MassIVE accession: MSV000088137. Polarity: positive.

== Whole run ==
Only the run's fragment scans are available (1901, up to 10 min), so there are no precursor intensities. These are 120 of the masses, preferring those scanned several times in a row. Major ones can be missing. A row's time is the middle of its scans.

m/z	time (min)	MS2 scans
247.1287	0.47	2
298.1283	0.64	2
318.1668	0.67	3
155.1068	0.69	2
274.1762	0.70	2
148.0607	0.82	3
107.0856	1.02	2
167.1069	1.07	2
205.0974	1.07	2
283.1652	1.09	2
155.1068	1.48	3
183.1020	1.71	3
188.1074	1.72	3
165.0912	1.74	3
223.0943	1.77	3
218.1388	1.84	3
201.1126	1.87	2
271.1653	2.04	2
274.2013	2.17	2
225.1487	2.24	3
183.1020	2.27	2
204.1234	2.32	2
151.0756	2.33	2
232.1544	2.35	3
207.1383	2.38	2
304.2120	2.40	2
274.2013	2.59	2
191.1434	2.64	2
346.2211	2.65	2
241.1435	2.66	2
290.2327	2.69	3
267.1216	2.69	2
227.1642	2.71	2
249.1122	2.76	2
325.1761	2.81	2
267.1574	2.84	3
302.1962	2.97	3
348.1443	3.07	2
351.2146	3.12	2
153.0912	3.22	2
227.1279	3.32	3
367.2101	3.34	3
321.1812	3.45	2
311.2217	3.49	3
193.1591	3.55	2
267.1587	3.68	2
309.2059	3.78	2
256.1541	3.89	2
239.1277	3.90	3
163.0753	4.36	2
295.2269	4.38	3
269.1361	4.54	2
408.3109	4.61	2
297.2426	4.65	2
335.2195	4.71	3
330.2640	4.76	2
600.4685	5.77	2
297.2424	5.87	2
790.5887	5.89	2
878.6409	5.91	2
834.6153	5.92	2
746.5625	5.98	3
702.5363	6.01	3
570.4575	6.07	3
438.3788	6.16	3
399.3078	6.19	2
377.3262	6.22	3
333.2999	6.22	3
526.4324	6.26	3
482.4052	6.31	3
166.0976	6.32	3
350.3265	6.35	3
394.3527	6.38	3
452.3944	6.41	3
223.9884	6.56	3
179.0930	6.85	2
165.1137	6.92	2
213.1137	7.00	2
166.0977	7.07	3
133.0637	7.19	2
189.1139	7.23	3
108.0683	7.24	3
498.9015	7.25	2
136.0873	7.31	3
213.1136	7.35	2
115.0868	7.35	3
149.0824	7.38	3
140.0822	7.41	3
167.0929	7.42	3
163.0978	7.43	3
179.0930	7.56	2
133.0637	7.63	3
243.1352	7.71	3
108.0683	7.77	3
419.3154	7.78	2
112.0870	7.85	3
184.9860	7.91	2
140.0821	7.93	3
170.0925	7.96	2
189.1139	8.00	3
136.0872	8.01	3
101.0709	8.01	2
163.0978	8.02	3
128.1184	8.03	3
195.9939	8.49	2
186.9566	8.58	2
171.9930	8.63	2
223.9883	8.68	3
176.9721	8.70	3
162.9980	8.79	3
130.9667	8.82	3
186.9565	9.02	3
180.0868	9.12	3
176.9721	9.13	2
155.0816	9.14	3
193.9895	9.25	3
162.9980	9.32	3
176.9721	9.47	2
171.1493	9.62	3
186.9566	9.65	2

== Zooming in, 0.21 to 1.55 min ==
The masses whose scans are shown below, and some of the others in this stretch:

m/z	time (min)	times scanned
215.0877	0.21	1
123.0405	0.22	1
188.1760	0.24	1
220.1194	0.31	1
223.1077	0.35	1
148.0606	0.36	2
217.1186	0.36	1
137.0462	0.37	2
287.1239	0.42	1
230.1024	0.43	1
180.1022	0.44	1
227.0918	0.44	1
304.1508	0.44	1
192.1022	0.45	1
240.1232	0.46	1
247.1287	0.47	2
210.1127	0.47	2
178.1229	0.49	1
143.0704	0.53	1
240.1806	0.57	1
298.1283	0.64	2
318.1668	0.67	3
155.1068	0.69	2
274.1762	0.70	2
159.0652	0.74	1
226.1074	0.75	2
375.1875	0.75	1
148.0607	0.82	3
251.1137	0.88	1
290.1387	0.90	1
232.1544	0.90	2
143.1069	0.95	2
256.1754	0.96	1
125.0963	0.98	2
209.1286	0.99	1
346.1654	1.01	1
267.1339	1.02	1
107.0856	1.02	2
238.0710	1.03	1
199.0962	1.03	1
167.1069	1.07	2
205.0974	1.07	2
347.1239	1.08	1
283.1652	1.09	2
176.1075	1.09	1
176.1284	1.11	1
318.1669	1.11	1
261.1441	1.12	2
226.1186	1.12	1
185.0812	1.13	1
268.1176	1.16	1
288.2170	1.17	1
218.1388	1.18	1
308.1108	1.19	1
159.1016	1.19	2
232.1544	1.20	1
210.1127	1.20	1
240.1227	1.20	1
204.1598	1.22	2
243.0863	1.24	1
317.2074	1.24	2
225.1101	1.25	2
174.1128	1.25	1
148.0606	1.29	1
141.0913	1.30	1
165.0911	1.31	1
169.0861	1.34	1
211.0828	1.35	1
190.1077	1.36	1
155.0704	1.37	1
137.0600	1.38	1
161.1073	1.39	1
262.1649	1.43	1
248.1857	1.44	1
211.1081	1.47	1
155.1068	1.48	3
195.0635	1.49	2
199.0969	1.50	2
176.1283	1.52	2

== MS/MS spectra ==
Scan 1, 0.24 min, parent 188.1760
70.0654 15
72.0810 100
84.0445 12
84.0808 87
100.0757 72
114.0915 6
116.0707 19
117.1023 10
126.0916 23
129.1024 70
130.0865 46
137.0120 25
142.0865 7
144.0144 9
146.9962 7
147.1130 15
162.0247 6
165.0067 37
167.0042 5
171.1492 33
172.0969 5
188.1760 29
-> Likely formula C9H21N3O ([M+H]+, ion C9H22N3O+). (p = 0.89).
Peak assignments:
  188.1760 = C9H22N3O+ precursor
  171.1492 = C9H19N2O+ (NH3 lost)
  129.1024 = C6H13N2O+ (C3H9N lost)
  117.1023 = C5H13N2O+ (C4H9N lost)
  114.0915 = C6H12NO+ (C3H10N2 lost)
  100.0757 = C5H10NO+ (C4H12N2 lost)
  84.0808 = C5H10N+
  84.0445 = C4H6NO+
  72.0810 = C4H10N+
  70.0654 = C4H8N+
Structure candidates for C9H21N3O [M+H]+, most likely first:
  N1-Acetylspermidine, CC(=O)NCCCNCCCCN 28%
  something else 72%

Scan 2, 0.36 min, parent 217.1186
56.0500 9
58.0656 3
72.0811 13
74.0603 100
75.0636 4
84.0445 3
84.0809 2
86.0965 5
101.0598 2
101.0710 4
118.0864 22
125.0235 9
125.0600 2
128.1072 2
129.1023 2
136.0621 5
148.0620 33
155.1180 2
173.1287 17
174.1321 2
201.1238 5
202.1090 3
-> Ion formula C9H17N2O4+; adduct and structure open. (p = 0.98). Class: Carboxylic acids and derivatives.
Peak assignments:
  173.1287 = C8H17N2O2+ (CO2 lost)
  125.0235 = C6H5O3+
  118.0864 = C5H12NO2+ (C4H5NO2 lost)
  86.0965 = C5H12N+
  74.0603 = C3H8NO+
  72.0811 = C4H10N+
  56.0500 = C3H6N+

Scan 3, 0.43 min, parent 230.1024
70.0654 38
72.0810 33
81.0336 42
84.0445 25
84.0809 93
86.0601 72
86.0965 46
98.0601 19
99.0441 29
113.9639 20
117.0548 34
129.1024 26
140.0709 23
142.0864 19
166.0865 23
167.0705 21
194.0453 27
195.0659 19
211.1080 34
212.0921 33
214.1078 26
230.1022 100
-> Likely formula C10H15NO5 ([M+H]+, ion C10H16NO5+). (p = 0.72).
Peak assignments:
  230.1022 = C10H16NO5+ precursor
  212.0921 = C10H14NO4+ (H2O lost)
  195.0659 = C10H11O4+ (H2O + NH3 lost)
  167.0705 = C9H11O3+ (CH5NO2 lost)
  166.0865 = C9H12NO2+ (CH2O2 + H2O lost)
  142.0864 = C7H12NO2+ (C3H4O3 lost)
  140.0709 = C7H10NO2+ (C3H6O3 lost)
  117.0548 = C5H9O3+
  99.0441 = C5H7O2+
  98.0601 = C5H8NO+
  86.0965 = C5H12N+
  86.0601 = C4H8NO+
  84.0809 = C5H10N+
  84.0445 = C4H6NO+
  81.0336 = C5H5O+
  72.0810 = C4H10N+
  70.0654 = C4H8N+

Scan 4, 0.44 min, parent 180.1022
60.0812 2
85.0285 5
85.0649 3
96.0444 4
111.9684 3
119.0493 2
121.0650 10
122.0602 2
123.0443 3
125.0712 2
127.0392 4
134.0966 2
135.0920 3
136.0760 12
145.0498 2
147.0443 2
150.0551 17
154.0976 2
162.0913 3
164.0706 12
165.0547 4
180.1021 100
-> Ion formula C10H14NO2+; adduct and structure open. (p = 0.98).
Peak assignments:
  180.1021 = C10H14NO2+ precursor
  164.0706 = C9H10NO2+ (CH4 lost)
  162.0913 = C10H12NO+ (H2O lost)
  150.0551 = C8H8NO2+ (C2H6 lost)
  136.0760 = C8H10NO+ (C2H4O lost)
  134.0966 = C9H12N+ (CH2O2 lost)
  123.0443 = C7H7O2+ (C3H7N lost)
  122.0602 = C7H8NO+ (C3H6O lost)
  121.0650 = C8H9O+ (C2H5NO lost)
  119.0493 = C8H7O+ (C2H7NO lost)
  96.0444 = C5H6NO+ (C5H8O lost)
  85.0649 = C5H9O+ (C5H5NO lost)
  85.0285 = C4H5O2+ (C6H9N lost)
  60.0812 = C3H10N+

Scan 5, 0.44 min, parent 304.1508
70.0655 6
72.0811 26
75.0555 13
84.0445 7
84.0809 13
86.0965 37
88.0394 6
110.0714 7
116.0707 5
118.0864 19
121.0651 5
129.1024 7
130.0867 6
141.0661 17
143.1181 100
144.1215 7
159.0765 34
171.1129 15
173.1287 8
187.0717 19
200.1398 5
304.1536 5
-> Likely formula C12H21N3O6 ([M+H]+, ion C12H22N3O6+). (p = 0.98).
Peak assignments:
  304.1536 = C12H22N3O6+ precursor
  200.1398 = C9H18N3O2+
  187.0717 = C7H11N2O4+
  173.1287 = C8H17N2O2+
  171.1129 = C8H15N2O2+
  159.0765 = C6H11N2O3+
  143.1181 = C7H15N2O+
  141.0661 = C6H9N2O2+
  130.0867 = C6H12NO2+
  129.1024 = C6H13N2O+
  121.0651 = C8H9O+
  118.0864 = C5H12NO2+
  116.0707 = C5H10NO2+
  110.0714 = C5H8N3+
  88.0394 = C3H6NO2+
  86.0965 = C5H12N+
  84.0809 = C5H10N+
  84.0445 = C4H6NO+
  75.0555 = C2H7N2O+
  72.0811 = C4H10N+
  70.0655 = C4H8N+
Structure candidates for C12H21N3O6 [M+H]+, most likely first:
  Gly-Ile-Asp, CCC(C)C(NC(=O)CN)C(=O)NC(CC(=O)O)C(=O)O 9%
  Gly-Leu-Asp, CC(C)CC(NC(=O)CN)C(=O)NC(CC(=O)O)C(=O)O 4%
  something else 87%

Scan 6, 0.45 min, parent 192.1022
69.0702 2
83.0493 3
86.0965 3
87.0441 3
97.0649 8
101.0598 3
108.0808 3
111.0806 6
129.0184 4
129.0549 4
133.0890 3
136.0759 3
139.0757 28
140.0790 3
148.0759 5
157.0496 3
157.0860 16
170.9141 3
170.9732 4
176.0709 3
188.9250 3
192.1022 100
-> Ion formula C11H14NO2+; adduct and structure open. (p = 0.93).
Peak assignments:
  192.1022 = C11H14NO2+ precursor
  176.0709 = C10H10NO2+ (CH4 lost)
  148.0759 = C9H10NO+ (C2H4O lost)
  139.0757 = C8H11O2+ (C3H3N lost)
  136.0759 = C8H10NO+ (C3H4O lost)
  111.0806 = C7H11O+ (C4H3NO lost)
  108.0808 = C7H10N+ (C4H4O2 lost)
  101.0598 = C5H9O2+ (C6H5N lost)
  97.0649 = C6H9O+ (C5H5NO lost)
  87.0441 = C4H7O2+
  83.0493 = C5H7O+
  69.0702 = C5H9+

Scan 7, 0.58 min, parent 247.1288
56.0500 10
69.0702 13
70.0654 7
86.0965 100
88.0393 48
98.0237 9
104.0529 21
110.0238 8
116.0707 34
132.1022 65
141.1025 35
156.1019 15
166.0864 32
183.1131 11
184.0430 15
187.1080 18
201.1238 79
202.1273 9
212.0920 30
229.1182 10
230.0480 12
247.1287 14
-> Putatively aspartylleucine (C10H18N2O5, [M+H]+): CC(C)CC(NC(=O)C(N)CC(=O)O)C(=O)O Isomers are not excluded. Class: Organic acids and derivatives / Carboxylic acids and derivatives.
Peak assignments:
  247.1287 = C10H19N2O5+ precursor
  229.1182 = C10H17N2O4+ (H2O lost)
  212.0920 = C10H14NO4+ (H2O + NH3 lost)
  201.1238 = C9H17N2O3+ (CH2O2 lost)
  187.1080 = C8H15N2O3+ (C2H4O2 lost)
  183.1131 = C9H15N2O2+ (CH2O2 + H2O lost)
  166.0864 = C9H12NO2+
  156.1019 = C8H14NO2+ (C2H5NO3 lost)
  141.1025 = C7H13N2O+
  132.1022 = C6H14NO2+
  116.0707 = C5H10NO2+
  110.0238 = C5H4NO2+
  98.0237 = C4H4NO2+
  88.0393 = C3H6NO2+
  86.0965 = C5H12N+
  70.0654 = C4H8N+
  69.0702 = C5H9+
  56.0500 = C3H6N+

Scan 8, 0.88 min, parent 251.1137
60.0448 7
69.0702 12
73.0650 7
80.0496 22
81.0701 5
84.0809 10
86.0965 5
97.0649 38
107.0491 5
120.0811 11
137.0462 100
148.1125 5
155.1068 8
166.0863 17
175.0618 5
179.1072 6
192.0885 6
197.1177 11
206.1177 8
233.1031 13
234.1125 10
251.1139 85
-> Likely formula C11H14N4O3 ([M+H]+, ion C11H15N4O3+). (p = 0.93).
Peak assignments:
  251.1139 = C11H15N4O3+ precursor
  233.1031 = C11H13N4O2+ (H2O lost)
  175.0618 = C8H7N4O+ (C3H8O2 lost)
  166.0863 = C9H12NO2+ (C2H3N3O lost)
  155.1068 = C9H15O2+ (C2N4O lost)
  148.1125 = C10H14N+
  137.0462 = C5H5N4O+
  120.0811 = C8H10N+
  107.0491 = C7H7O+
  97.0649 = C6H9O+
  86.0965 = C5H12N+
  84.0809 = C5H10N+
  81.0701 = C6H9+
  80.0496 = C5H6N+
  73.0650 = C4H9O+
  69.0702 = C5H9+
  60.0448 = C2H6NO+

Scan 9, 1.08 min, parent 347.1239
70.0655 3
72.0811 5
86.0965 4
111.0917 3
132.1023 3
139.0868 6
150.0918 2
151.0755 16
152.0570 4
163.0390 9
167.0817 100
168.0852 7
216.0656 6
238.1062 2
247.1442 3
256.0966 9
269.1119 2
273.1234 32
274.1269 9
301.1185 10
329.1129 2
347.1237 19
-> Likely formula C17H18N2O6 ([M+H]+, ion C17H19N2O6+). (p = 0.95).
Peak assignments:
  347.1237 = C17H19N2O6+ precursor
  301.1185 = C16H17N2O4+ (CH2O2 lost)
  273.1234 = C15H17N2O3+ (C2H2O3 lost)
  256.0966 = C15H14NO3+ (C2H5NO3 lost)
  216.0656 = C12H10NO3+
  167.0817 = C8H11N2O2+
  163.0390 = C9H7O3+
  151.0755 = C9H11O2+
  139.0868 = C7H11N2O+
  86.0965 = C5H12N+
  72.0811 = C4H10N+

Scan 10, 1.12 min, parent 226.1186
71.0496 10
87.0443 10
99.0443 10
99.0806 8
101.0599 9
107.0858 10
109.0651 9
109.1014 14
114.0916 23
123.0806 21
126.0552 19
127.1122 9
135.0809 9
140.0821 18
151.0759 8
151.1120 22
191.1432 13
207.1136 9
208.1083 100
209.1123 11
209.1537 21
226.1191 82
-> Likely formula C10H15N3O3 ([M+H]+, ion C10H16N3O3+). (p = 0.88).
Peak assignments:
  226.1191 = C10H16N3O3+ precursor
  208.1083 = C10H14N3O2+ (H2O lost)
  151.0759 = C9H11O2+ (CH5N3O lost)
  140.0821 = C6H10N3O+ (C4H6O2 lost)
  135.0809 = C9H11O+ (CH5N3O2 lost)
  127.1122 = C8H15O+ (C2HN3O2 lost)
  126.0552 = C6H8NO2+
  123.0806 = C8H11O+
  114.0916 = C6H12NO+
  109.1014 = C8H13+
  109.0651 = C7H9O+
  107.0858 = C8H11+
  101.0599 = C5H9O2+
  99.0806 = C6H11O+
  99.0443 = C5H7O2+
  87.0443 = C4H7O2+
  71.0496 = C4H7O+

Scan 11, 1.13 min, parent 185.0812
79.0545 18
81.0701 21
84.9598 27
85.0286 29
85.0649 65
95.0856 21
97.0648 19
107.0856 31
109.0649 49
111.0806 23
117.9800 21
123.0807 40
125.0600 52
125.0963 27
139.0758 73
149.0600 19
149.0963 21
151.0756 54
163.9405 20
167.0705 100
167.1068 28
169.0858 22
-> Likely formula C9H12O4 ([M+H]+, ion C9H13O4+). (p = 0.81).
Peak assignments:
  167.0705 = C9H11O3+ (H2O lost)
  149.0600 = C9H9O2+ (2 H2O lost)
  139.0758 = C8H11O2+ (CH2O2 lost)
  125.0600 = C7H9O2+ (C2H4O2 lost)
  123.0807 = C8H11O+ (CH2O3 lost)
  111.0806 = C7H11O+ (C2H2O3 lost)
  109.0649 = C7H9O+ (C2H4O3 lost)
  107.0856 = C8H11+ (CH2O4 lost)
  97.0648 = C6H9O+ (C3H4O3 lost)
  95.0856 = C7H11+ (C2H2O4 lost)
  85.0649 = C5H9O+
  85.0286 = C4H5O2+
  81.0701 = C6H9+
  79.0545 = C6H7+

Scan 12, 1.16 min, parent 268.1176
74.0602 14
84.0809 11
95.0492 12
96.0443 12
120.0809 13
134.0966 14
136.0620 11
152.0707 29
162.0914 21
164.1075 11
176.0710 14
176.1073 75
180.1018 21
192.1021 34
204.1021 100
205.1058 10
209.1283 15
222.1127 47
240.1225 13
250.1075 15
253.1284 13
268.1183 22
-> Ion formula C13H18NO5+; adduct and structure open. (p = 0.99).
Peak assignments:
  268.1183 = C13H18NO5+ precursor
  250.1075 = C13H16NO4+ (H2O lost)
  240.1225 = C12H18NO4+ (CO lost)
  222.1127 = C12H16NO3+ (CH2O2 lost)
  204.1021 = C12H14NO2+ (CH2O2 + H2O lost)
  192.1021 = C11H14NO2+ (C2H4O3 lost)
  180.1018 = C10H14NO2+ (C3H4O3 lost)
  176.1073 = C11H14NO+ (C2H4O4 lost)
  176.0710 = C10H10NO2+ (C3H8O3 lost)
  164.1075 = C10H14NO+
  162.0914 = C10H12NO+
  152.0707 = C8H10NO2+
  134.0966 = C9H12N+
  120.0809 = C8H10N+
  96.0443 = C5H6NO+
  95.0492 = C6H7O+
  84.0809 = C5H10N+
  74.0602 = C3H8NO+

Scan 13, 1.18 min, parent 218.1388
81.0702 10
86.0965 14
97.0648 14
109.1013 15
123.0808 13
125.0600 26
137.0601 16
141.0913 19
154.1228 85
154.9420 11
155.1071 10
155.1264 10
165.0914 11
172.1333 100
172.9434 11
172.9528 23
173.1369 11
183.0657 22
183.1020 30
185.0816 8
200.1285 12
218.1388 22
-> Ion formula C10H20NO4+; adduct and structure open. (p = 1.00). Class: Carboxylic acids and derivatives.
Peak assignments:
  218.1388 = C10H20NO4+ precursor
  200.1285 = C10H18NO3+ (H2O lost)
  183.1020 = C10H15O3+ (H2O + NH3 lost)
  172.1333 = C9H18NO2+ (CH2O2 lost)
  165.0914 = C10H13O2+ (2 H2O + NH3 lost)
  155.1071 = C9H15O2+ (CH5NO2 lost)
  154.1228 = C9H16NO+ (CH2O2 + H2O lost)
  141.0913 = C8H13O2+ (C2H7NO2 lost)
  137.0601 = C8H9O2+
  125.0600 = C7H9O2+
  123.0808 = C8H11O+
  109.1013 = C8H13+
  97.0648 = C6H9O+
  86.0965 = C5H12N+
  81.0702 = C6H9+

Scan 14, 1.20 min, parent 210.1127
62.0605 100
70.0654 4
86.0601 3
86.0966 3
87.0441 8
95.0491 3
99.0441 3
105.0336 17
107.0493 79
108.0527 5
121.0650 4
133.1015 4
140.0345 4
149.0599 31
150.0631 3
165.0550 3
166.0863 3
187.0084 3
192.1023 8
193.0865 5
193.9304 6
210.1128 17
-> Ion formula C11H16NO3+; adduct and structure open. (p = 0.99).
Peak assignments:
  210.1128 = C11H16NO3+ precursor
  193.0865 = C11H13O3+ (NH3 lost)
  192.1023 = C11H14NO2+ (H2O lost)
  149.0599 = C9H9O2+ (C2H7NO lost)
  140.0345 = C6H6NO3+ (C5H10 lost)
  107.0493 = C7H7O+
  105.0336 = C7H5O+
  87.0441 = C4H7O2+
  62.0605 = C2H8NO+
Structure candidates for C11H15NO3 [M+H]+, most likely first:
  NCCOC(=O)CCc1ccccc1O 6%
  N-(2-hydroxyethyl)-3-(4-hydroxyphenyl)propanamide, O=C(CCc1ccc(O)cc1)NCCO 5%
  N-(2-hydroxyethyl)-3-(2-hydroxyphenyl)propanamide, O=C(CCc1ccccc1O)NCCO 4%
  something else 85%

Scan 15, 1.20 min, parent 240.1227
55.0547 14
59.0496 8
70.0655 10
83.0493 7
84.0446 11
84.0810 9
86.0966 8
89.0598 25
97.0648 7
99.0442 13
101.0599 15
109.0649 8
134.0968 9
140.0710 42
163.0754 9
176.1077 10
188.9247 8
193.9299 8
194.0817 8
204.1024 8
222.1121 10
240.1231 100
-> Best ion formula, uncertain: C12H18NO4+. (p = 0.59).
Peak assignments:
  240.1231 = C12H18NO4+ precursor
  222.1121 = C12H16NO3+ (H2O lost)
  204.1024 = C12H14NO2+ (2 H2O lost)
  194.0817 = C10H12NO3+ (C2H6O lost)
  176.1077 = C11H14NO+ (CH2O2 + H2O lost)
  163.0754 = C10H11O2+ (C2H7NO2 lost)
  140.0710 = C7H10NO2+
  134.0968 = C9H12N+
  109.0649 = C7H9O+
  101.0599 = C5H9O2+
  99.0442 = C5H7O2+
  97.0648 = C6H9O+
  89.0598 = C4H9O2+
  86.0966 = C5H12N+
  84.0810 = C5H10N+
  84.0446 = C4H6NO+
  83.0493 = C5H7O+
  70.0655 = C4H8N+
  59.0496 = C3H7O+
  55.0547 = C4H7+

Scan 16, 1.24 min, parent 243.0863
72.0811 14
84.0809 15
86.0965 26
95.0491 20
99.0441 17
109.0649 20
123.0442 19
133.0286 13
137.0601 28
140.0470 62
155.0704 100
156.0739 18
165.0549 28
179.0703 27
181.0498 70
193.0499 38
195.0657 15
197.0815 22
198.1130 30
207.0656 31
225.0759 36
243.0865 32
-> Formula only (level 4): C11H14O6, [M+H]+.
Peak assignments:
  243.0865 = C11H15O6+ precursor
  225.0759 = C11H13O5+ (H2O lost)
  207.0656 = C11H11O4+ (2 H2O lost)
  197.0815 = C10H13O4+ (CH2O2 lost)
  195.0657 = C10H11O4+ (CH4O2 lost)
  193.0499 = C10H9O4+
  181.0498 = C9H9O4+ (C2H6O2 lost)
  179.0703 = C10H11O3+ (CH2O2 + H2O lost)
  165.0549 = C9H9O3+ (C2H6O3 lost)
  155.0704 = C8H11O3+ (C3H4O3 lost)
  140.0470 = C7H8O3+•
  137.0601 = C8H9O2+
  133.0286 = C8H5O2+
  123.0442 = C7H7O2+
  109.0649 = C7H9O+
  99.0441 = C5H7O2+
  95.0491 = C6H7O+

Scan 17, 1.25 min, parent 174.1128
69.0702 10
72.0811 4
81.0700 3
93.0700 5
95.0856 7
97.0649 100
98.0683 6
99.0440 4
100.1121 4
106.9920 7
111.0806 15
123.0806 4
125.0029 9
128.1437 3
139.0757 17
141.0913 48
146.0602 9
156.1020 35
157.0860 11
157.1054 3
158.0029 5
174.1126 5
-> Ion formula C8H16NO3+; adduct and structure open. (p = 1.00).
Peak assignments:
  174.1126 = C8H16NO3+ precursor
  157.0860 = C8H13O3+ (NH3 lost)
  156.1020 = C8H14NO2+ (H2O lost)
  139.0757 = C8H11O2+ (H2O + NH3 lost)
  111.0806 = C7H11O+ (CH5NO2 lost)
  99.0440 = C5H7O2+ (C3H9NO lost)
  97.0649 = C6H9O+ (C2H7NO2 lost)
  95.0856 = C7H11+ (CH5NO3 lost)
  93.0700 = C7H9+
  69.0702 = C5H9+

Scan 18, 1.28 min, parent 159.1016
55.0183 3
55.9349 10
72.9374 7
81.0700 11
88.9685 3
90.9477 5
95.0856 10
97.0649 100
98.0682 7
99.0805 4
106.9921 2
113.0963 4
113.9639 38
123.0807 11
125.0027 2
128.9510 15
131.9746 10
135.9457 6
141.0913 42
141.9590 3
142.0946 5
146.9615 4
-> Likely formula C8H14O3 ([M+H]+, ion C8H15O3+). (p = 0.96).
Peak assignments:
  141.0913 = C8H13O2+ (H2O lost)
  123.0807 = C8H11O+ (2 H2O lost)
  99.0805 = C6H11O+ (C2H4O2 lost)
  97.0649 = C6H9O+ (C2H6O2 lost)
  95.0856 = C7H11+ (CH2O2 + H2O lost)
  81.0700 = C6H9+ (C2H6O3 lost)

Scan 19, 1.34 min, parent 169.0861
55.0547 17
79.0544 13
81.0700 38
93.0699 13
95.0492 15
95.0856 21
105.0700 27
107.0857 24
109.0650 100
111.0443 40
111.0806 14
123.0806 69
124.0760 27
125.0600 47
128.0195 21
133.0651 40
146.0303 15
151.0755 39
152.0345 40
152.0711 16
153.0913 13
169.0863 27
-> Ion formula C9H13O3+; adduct and structure open. (p = 1.00).
Peak assignments:
  169.0863 = C9H13O3+ precursor
  151.0755 = C9H11O2+ (H2O lost)
  133.0651 = C9H9O+ (2 H2O lost)
  125.0600 = C7H9O2+ (C2H4O lost)
  123.0806 = C8H11O+ (CH2O2 lost)
  111.0806 = C7H11O+ (C2H2O2 lost)
  111.0443 = C6H7O2+ (C3H6O lost)
  109.0650 = C7H9O+ (C2H4O2 lost)
  107.0857 = C8H11+ (CH2O3 lost)
  105.0700 = C8H9+ (CH2O2 + H2O lost)
  95.0856 = C7H11+ (C2H2O3 lost)
  95.0492 = C6H7O+ (C3H6O2 lost)
  93.0699 = C7H9+ (C2H4O3 lost)
  81.0700 = C6H9+ (C3H4O3 lost)
  79.0544 = C6H7+ (C3H6O3 lost)
  55.0547 = C4H7+

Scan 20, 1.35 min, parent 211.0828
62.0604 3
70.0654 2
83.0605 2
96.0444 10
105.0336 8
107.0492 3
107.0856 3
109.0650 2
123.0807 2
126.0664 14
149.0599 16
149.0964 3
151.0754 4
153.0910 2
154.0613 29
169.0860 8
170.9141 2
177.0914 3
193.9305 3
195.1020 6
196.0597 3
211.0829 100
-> Likely formula C8H10N4O3 ([M+H]+, ion C8H11N4O3+). (p = 0.97). Class: Imidazopyrimidines.
Peak assignments:
  211.0829 = C8H11N4O3+ precursor
  196.0597 = C7H8N4O3+•
  154.0613 = C6H8N3O2+ (C2H3NO lost)
  126.0664 = C5H8N3O+ (C3H3NO2 lost)
  96.0444 = C5H6NO+
  83.0605 = C4H7N2+
  70.0654 = C4H8N+
  62.0604 = C2H8NO+
Structure candidates for C8H10N4O3 [M+H]+, most likely first:
  1,3,7-trimethyluric acid, Cn1c(=O)c2c(nc(O)n2C)n(C)c1=O 41%
  1,7,9-trimethyl-3H-purine-2,6,8-trione, Cn1c(=O)[nH]c2c(c1=O)n(C)c(=O)n2C 12%
  1,3,9-trimethyluric acid, Cn1c(=O)c2[nH]c(=O)n(C)c2n(C)c1=O 10%
  something else 37%

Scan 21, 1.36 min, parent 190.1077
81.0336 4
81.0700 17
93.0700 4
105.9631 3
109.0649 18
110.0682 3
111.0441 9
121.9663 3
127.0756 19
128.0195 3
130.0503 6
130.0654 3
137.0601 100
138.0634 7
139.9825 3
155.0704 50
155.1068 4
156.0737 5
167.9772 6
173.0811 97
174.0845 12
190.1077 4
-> Ion formula C8H16NO4+; adduct and structure open. (p = 1.00).
Peak assignments:
  190.1077 = C8H16NO4+ precursor
  173.0811 = C8H13O4+ (NH3 lost)
  155.0704 = C8H11O3+ (H2O + NH3 lost)
  137.0601 = C8H9O2+ (2 H2O + NH3 lost)
  127.0756 = C7H11O2+ (CH5NO2 lost)
  111.0441 = C6H7O2+
  109.0649 = C7H9O+
  81.0700 = C6H9+
  81.0336 = C5H5O+

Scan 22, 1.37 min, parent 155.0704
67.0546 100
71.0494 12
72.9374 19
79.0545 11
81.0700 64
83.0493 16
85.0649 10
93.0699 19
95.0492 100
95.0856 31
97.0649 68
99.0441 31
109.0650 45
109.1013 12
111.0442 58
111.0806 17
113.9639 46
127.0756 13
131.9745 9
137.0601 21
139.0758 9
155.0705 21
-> Ion formula C8H11O3+; adduct and structure open. (p = 1.00).
Peak assignments:
  155.0705 = C8H11O3+ precursor
  137.0601 = C8H9O2+ (H2O lost)
  127.0756 = C7H11O2+ (CO lost)
  111.0806 = C7H11O+ (CO2 lost)
  111.0442 = C6H7O2+ (C2H4O lost)
  109.0650 = C7H9O+ (CH2O2 lost)
  99.0441 = C5H7O2+ (C3H4O lost)
  97.0649 = C6H9O+ (C2H2O2 lost)
  95.0492 = C6H7O+ (C2H4O2 lost)
  93.0699 = C7H9+ (CH2O3 lost)
  85.0649 = C5H9O+ (C3H2O2 lost)
  83.0493 = C5H7O+ (C3H4O2 lost)
  81.0700 = C6H9+ (C2H2O3 lost)
  79.0545 = C6H7+ (C2H4O3 lost)
  71.0494 = C4H7O+ (C4H4O2 lost)
  67.0546 = C5H7+ (C3H4O3 lost)

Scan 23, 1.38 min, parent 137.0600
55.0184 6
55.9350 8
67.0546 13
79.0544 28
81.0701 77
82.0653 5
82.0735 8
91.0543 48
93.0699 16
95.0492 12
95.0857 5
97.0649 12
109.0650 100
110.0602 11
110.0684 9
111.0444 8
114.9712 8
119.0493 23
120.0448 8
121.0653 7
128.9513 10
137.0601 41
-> Ion formula C8H9O2+; adduct and structure open. (p = 1.00).
Peak assignments:
  137.0601 = C8H9O2+ precursor
  119.0493 = C8H7O+ (H2O lost)
  111.0444 = C6H7O2+ (C2H2 lost)
  109.0650 = C7H9O+ (CO lost)
  95.0492 = C6H7O+ (C2H2O lost)
  93.0699 = C7H9+ (CO2 lost)
  91.0543 = C7H7+ (CH2O2 lost)
  81.0701 = C6H9+ (C2O2 lost)
  79.0544 = C6H7+ (C2H2O2 lost)
  67.0546 = C5H7+ (C3H2O2 lost)
  55.0184 = C3H3O+ (C5H6O lost)

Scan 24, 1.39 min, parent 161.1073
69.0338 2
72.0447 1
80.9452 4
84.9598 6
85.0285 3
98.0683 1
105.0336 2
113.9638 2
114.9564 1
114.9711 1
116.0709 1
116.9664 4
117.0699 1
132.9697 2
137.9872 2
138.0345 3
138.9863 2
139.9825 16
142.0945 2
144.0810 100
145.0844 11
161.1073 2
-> Likely formula C10H12N2 ([M+H]+, ion C10H13N2+). (p = 0.98). Class: Indoles and derivatives.
Peak assignments:
  161.1073 = C10H13N2+ precursor
  144.0810 = C10H10N+ (NH3 lost)
Structure candidates for C10H12N2 [M+H]+, most likely first:
  Tryptamine, NCCc1c[nH]c2ccccc12 38%
  1-(1H-indol-3-yl)ethanamine, CC(N)c1c[nH]c2ccccc12 3%
  something else 59%

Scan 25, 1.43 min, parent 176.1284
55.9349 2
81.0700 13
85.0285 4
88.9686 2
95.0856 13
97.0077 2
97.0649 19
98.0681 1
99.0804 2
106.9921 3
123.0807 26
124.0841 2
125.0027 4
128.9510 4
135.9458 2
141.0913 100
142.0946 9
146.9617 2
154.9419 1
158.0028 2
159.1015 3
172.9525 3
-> Likely formula C8H14O3 ([M+NH4]+, ion C8H18NO3+). (p = 0.95).
Peak assignments:
  141.0913 = C8H13O2+ (H2O + NH3 lost)
  123.0807 = C8H11O+ (2 H2O + NH3 lost)
  97.0649 = C6H9O+
  95.0856 = C7H11+
  81.0700 = C6H9+
Structure candidates for C8H14O3 [M+NH4]+, most likely first:
  5-ethyl-5-[(1R)-1-hydroxyethyl]oxolan-2-one, CCC1(C(C)O)CCC(=O)O1 5%
  4-ethyl-5-oxohexanoic acid, CCC(CCC(=O)O)C(C)=O 5%
  6-(1-hydroxyethyl)-5-methyloxan-2-one, CC(O)C1OC(=O)CCC1C 4%
  something else 86%

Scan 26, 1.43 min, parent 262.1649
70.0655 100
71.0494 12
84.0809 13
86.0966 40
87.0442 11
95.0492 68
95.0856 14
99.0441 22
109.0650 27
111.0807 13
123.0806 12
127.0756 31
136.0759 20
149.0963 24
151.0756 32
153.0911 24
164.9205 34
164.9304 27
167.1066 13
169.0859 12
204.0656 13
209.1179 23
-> Ion formula C12H24NO5+; adduct and structure open. (p = 0.98).
Peak assignments:
  209.1179 = C12H17O3+ (2 H2O + NH3 lost)
  169.0859 = C9H13O3+
  167.1066 = C10H15O2+
  153.0911 = C9H13O2+
  151.0756 = C9H11O2+
  149.0963 = C10H13O+
  127.0756 = C7H11O2+
  123.0806 = C8H11O+
  111.0807 = C7H11O+
  109.0650 = C7H9O+
  99.0441 = C5H7O2+
  95.0856 = C7H11+
  95.0492 = C6H7O+
  87.0442 = C4H7O2+
  71.0494 = C4H7O+

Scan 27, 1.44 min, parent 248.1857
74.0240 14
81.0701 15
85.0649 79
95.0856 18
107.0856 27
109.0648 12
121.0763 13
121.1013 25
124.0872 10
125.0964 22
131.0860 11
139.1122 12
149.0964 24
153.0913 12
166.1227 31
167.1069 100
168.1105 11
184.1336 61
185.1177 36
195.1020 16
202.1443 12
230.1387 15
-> Ion formula C12H26NO4+; adduct and structure open. (p = 0.99).
Peak assignments:
  202.1443 = C10H20NO3+ (C2H6O lost)
  185.1177 = C10H17O3+
  184.1336 = C10H18NO2+
  167.1069 = C10H15O2+
  166.1227 = C10H16NO+
  153.0913 = C9H13O2+
  149.0964 = C10H13O+
  139.1122 = C9H15O+
  131.0860 = C10H11+
  125.0964 = C8H13O+
  121.1013 = C9H13+
  109.0648 = C7H9O+
  107.0856 = C8H11+
  95.0856 = C7H11+
  85.0649 = C5H9O+
  81.0701 = C6H9+

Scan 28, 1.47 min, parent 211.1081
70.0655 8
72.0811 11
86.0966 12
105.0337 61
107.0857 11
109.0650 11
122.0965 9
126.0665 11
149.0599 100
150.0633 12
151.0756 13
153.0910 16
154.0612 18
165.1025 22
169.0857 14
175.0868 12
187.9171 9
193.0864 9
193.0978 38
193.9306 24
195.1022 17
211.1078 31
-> Ion formula C10H15N2O3+; adduct and structure open. (p = 0.99).
Peak assignments:
  211.1078 = C10H15N2O3+ precursor
  193.0978 = C10H13N2O2+ (H2O lost)
  175.0868 = C10H11N2O+ (2 H2O lost)
  169.0857 = C9H13O3+ (CH2N2 lost)
  165.1025 = C9H13N2O+ (CH2O2 lost)
  153.0910 = C9H13O2+ (CH2N2O lost)
  151.0756 = C9H11O2+ (CH4N2O lost)
  149.0599 = C9H9O2+ (CH6N2O lost)
  122.0965 = C8H12N+ (C2H3NO3 lost)
  109.0650 = C7H9O+
  107.0857 = C8H11+
  105.0337 = C7H5O+
  86.0966 = C5H12N+
  72.0811 = C4H10N+
  70.0655 = C4H8N+
Structure candidates, most likely first:
  2-amino-4-oxo-4-phenylbutanoic acid, NC(CC(=O)c1ccccc1)C(=O)O as [M+NH4]+ 8%
  Pelopurin A, O=C1C2CCCN2C(=O)C2(O)CCCN12 as [M+H]+ 7%
  something else 85%

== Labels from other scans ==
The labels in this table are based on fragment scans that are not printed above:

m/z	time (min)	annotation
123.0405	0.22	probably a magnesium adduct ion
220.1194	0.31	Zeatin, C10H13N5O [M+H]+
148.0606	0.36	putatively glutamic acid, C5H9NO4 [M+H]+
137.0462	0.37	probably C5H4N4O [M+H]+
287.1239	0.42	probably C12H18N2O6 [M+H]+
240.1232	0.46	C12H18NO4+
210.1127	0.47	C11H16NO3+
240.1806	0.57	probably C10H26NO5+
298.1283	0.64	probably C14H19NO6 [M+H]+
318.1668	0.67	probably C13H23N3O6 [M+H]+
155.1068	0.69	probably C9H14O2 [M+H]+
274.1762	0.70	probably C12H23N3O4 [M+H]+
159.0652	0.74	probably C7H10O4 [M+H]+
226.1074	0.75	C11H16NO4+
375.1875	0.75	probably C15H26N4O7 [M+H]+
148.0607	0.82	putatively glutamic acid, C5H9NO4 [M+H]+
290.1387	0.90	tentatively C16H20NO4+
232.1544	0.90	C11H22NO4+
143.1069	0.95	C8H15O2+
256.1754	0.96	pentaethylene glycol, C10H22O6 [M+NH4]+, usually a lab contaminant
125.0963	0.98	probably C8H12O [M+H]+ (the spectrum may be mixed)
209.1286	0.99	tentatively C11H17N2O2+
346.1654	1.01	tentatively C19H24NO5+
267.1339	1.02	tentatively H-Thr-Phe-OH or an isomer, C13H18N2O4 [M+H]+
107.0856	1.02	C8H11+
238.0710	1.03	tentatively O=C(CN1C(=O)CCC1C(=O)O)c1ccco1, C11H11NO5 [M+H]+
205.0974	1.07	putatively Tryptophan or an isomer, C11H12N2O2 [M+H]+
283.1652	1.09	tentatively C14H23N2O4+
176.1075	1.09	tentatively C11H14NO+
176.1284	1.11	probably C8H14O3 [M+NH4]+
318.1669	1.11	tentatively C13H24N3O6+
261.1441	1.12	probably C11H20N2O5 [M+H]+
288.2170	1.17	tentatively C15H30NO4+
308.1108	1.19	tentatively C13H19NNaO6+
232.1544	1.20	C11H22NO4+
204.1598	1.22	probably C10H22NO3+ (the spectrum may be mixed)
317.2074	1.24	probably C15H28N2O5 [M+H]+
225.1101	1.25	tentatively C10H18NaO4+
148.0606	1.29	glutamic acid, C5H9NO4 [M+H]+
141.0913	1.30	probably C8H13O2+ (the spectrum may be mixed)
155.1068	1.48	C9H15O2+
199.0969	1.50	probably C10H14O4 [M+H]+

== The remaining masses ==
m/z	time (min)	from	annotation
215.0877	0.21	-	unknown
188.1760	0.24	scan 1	probably C9H21N3O [M+H]+
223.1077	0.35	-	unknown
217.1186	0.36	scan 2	C9H17N2O4+
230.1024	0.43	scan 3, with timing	probably [M+H-NH3]+ of the molecule that gives 247.1287 (putatively aspartylleucine or an isomer)
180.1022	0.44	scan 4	C10H14NO2+
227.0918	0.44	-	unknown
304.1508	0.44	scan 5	probably C12H21N3O6 [M+H]+
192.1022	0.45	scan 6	C11H14NO2+
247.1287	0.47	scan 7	putatively aspartylleucine or an isomer, C10H18N2O5 [M+H]+
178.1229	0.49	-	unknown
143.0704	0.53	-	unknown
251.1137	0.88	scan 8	probably C11H14N4O3 [M+H]+
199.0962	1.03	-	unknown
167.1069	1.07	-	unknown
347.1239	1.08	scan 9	probably C17H18N2O6 [M+H]+
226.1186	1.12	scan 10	probably C10H15N3O3 [M+H]+
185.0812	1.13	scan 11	probably C9H12O4 [M+H]+
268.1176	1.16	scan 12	C13H18NO5+
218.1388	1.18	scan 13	C10H20NO4+
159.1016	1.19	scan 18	probably C8H14O3 [M+H]+
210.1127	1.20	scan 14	C11H16NO3+
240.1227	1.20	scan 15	tentatively C12H18NO4+
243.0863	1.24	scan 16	probably C11H14O6 [M+H]+
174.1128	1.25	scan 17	C8H16NO3+
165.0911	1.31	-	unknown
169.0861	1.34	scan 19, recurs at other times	C9H13O3+ (perhaps background, or a peak's tail)
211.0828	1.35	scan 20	probably C8H10N4O3 [M+H]+
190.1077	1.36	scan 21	C8H16NO4+
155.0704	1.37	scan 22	C8H11O3+
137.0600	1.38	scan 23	C8H9O2+
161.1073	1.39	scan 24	probably C10H12N2 [M+H]+
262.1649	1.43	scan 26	C12H24NO5+
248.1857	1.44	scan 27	C12H26NO4+
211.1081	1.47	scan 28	C10H15N2O3+
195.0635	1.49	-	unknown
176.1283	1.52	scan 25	probably C8H14O3 [M+NH4]+

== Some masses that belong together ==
- At 0.47 min, 2 masses probably come from one molecule, putatively aspartylleucine or an isomer (C10H18N2O5): 247.1287 [M+H]+ and 230.1024 [M+H-NH3]+.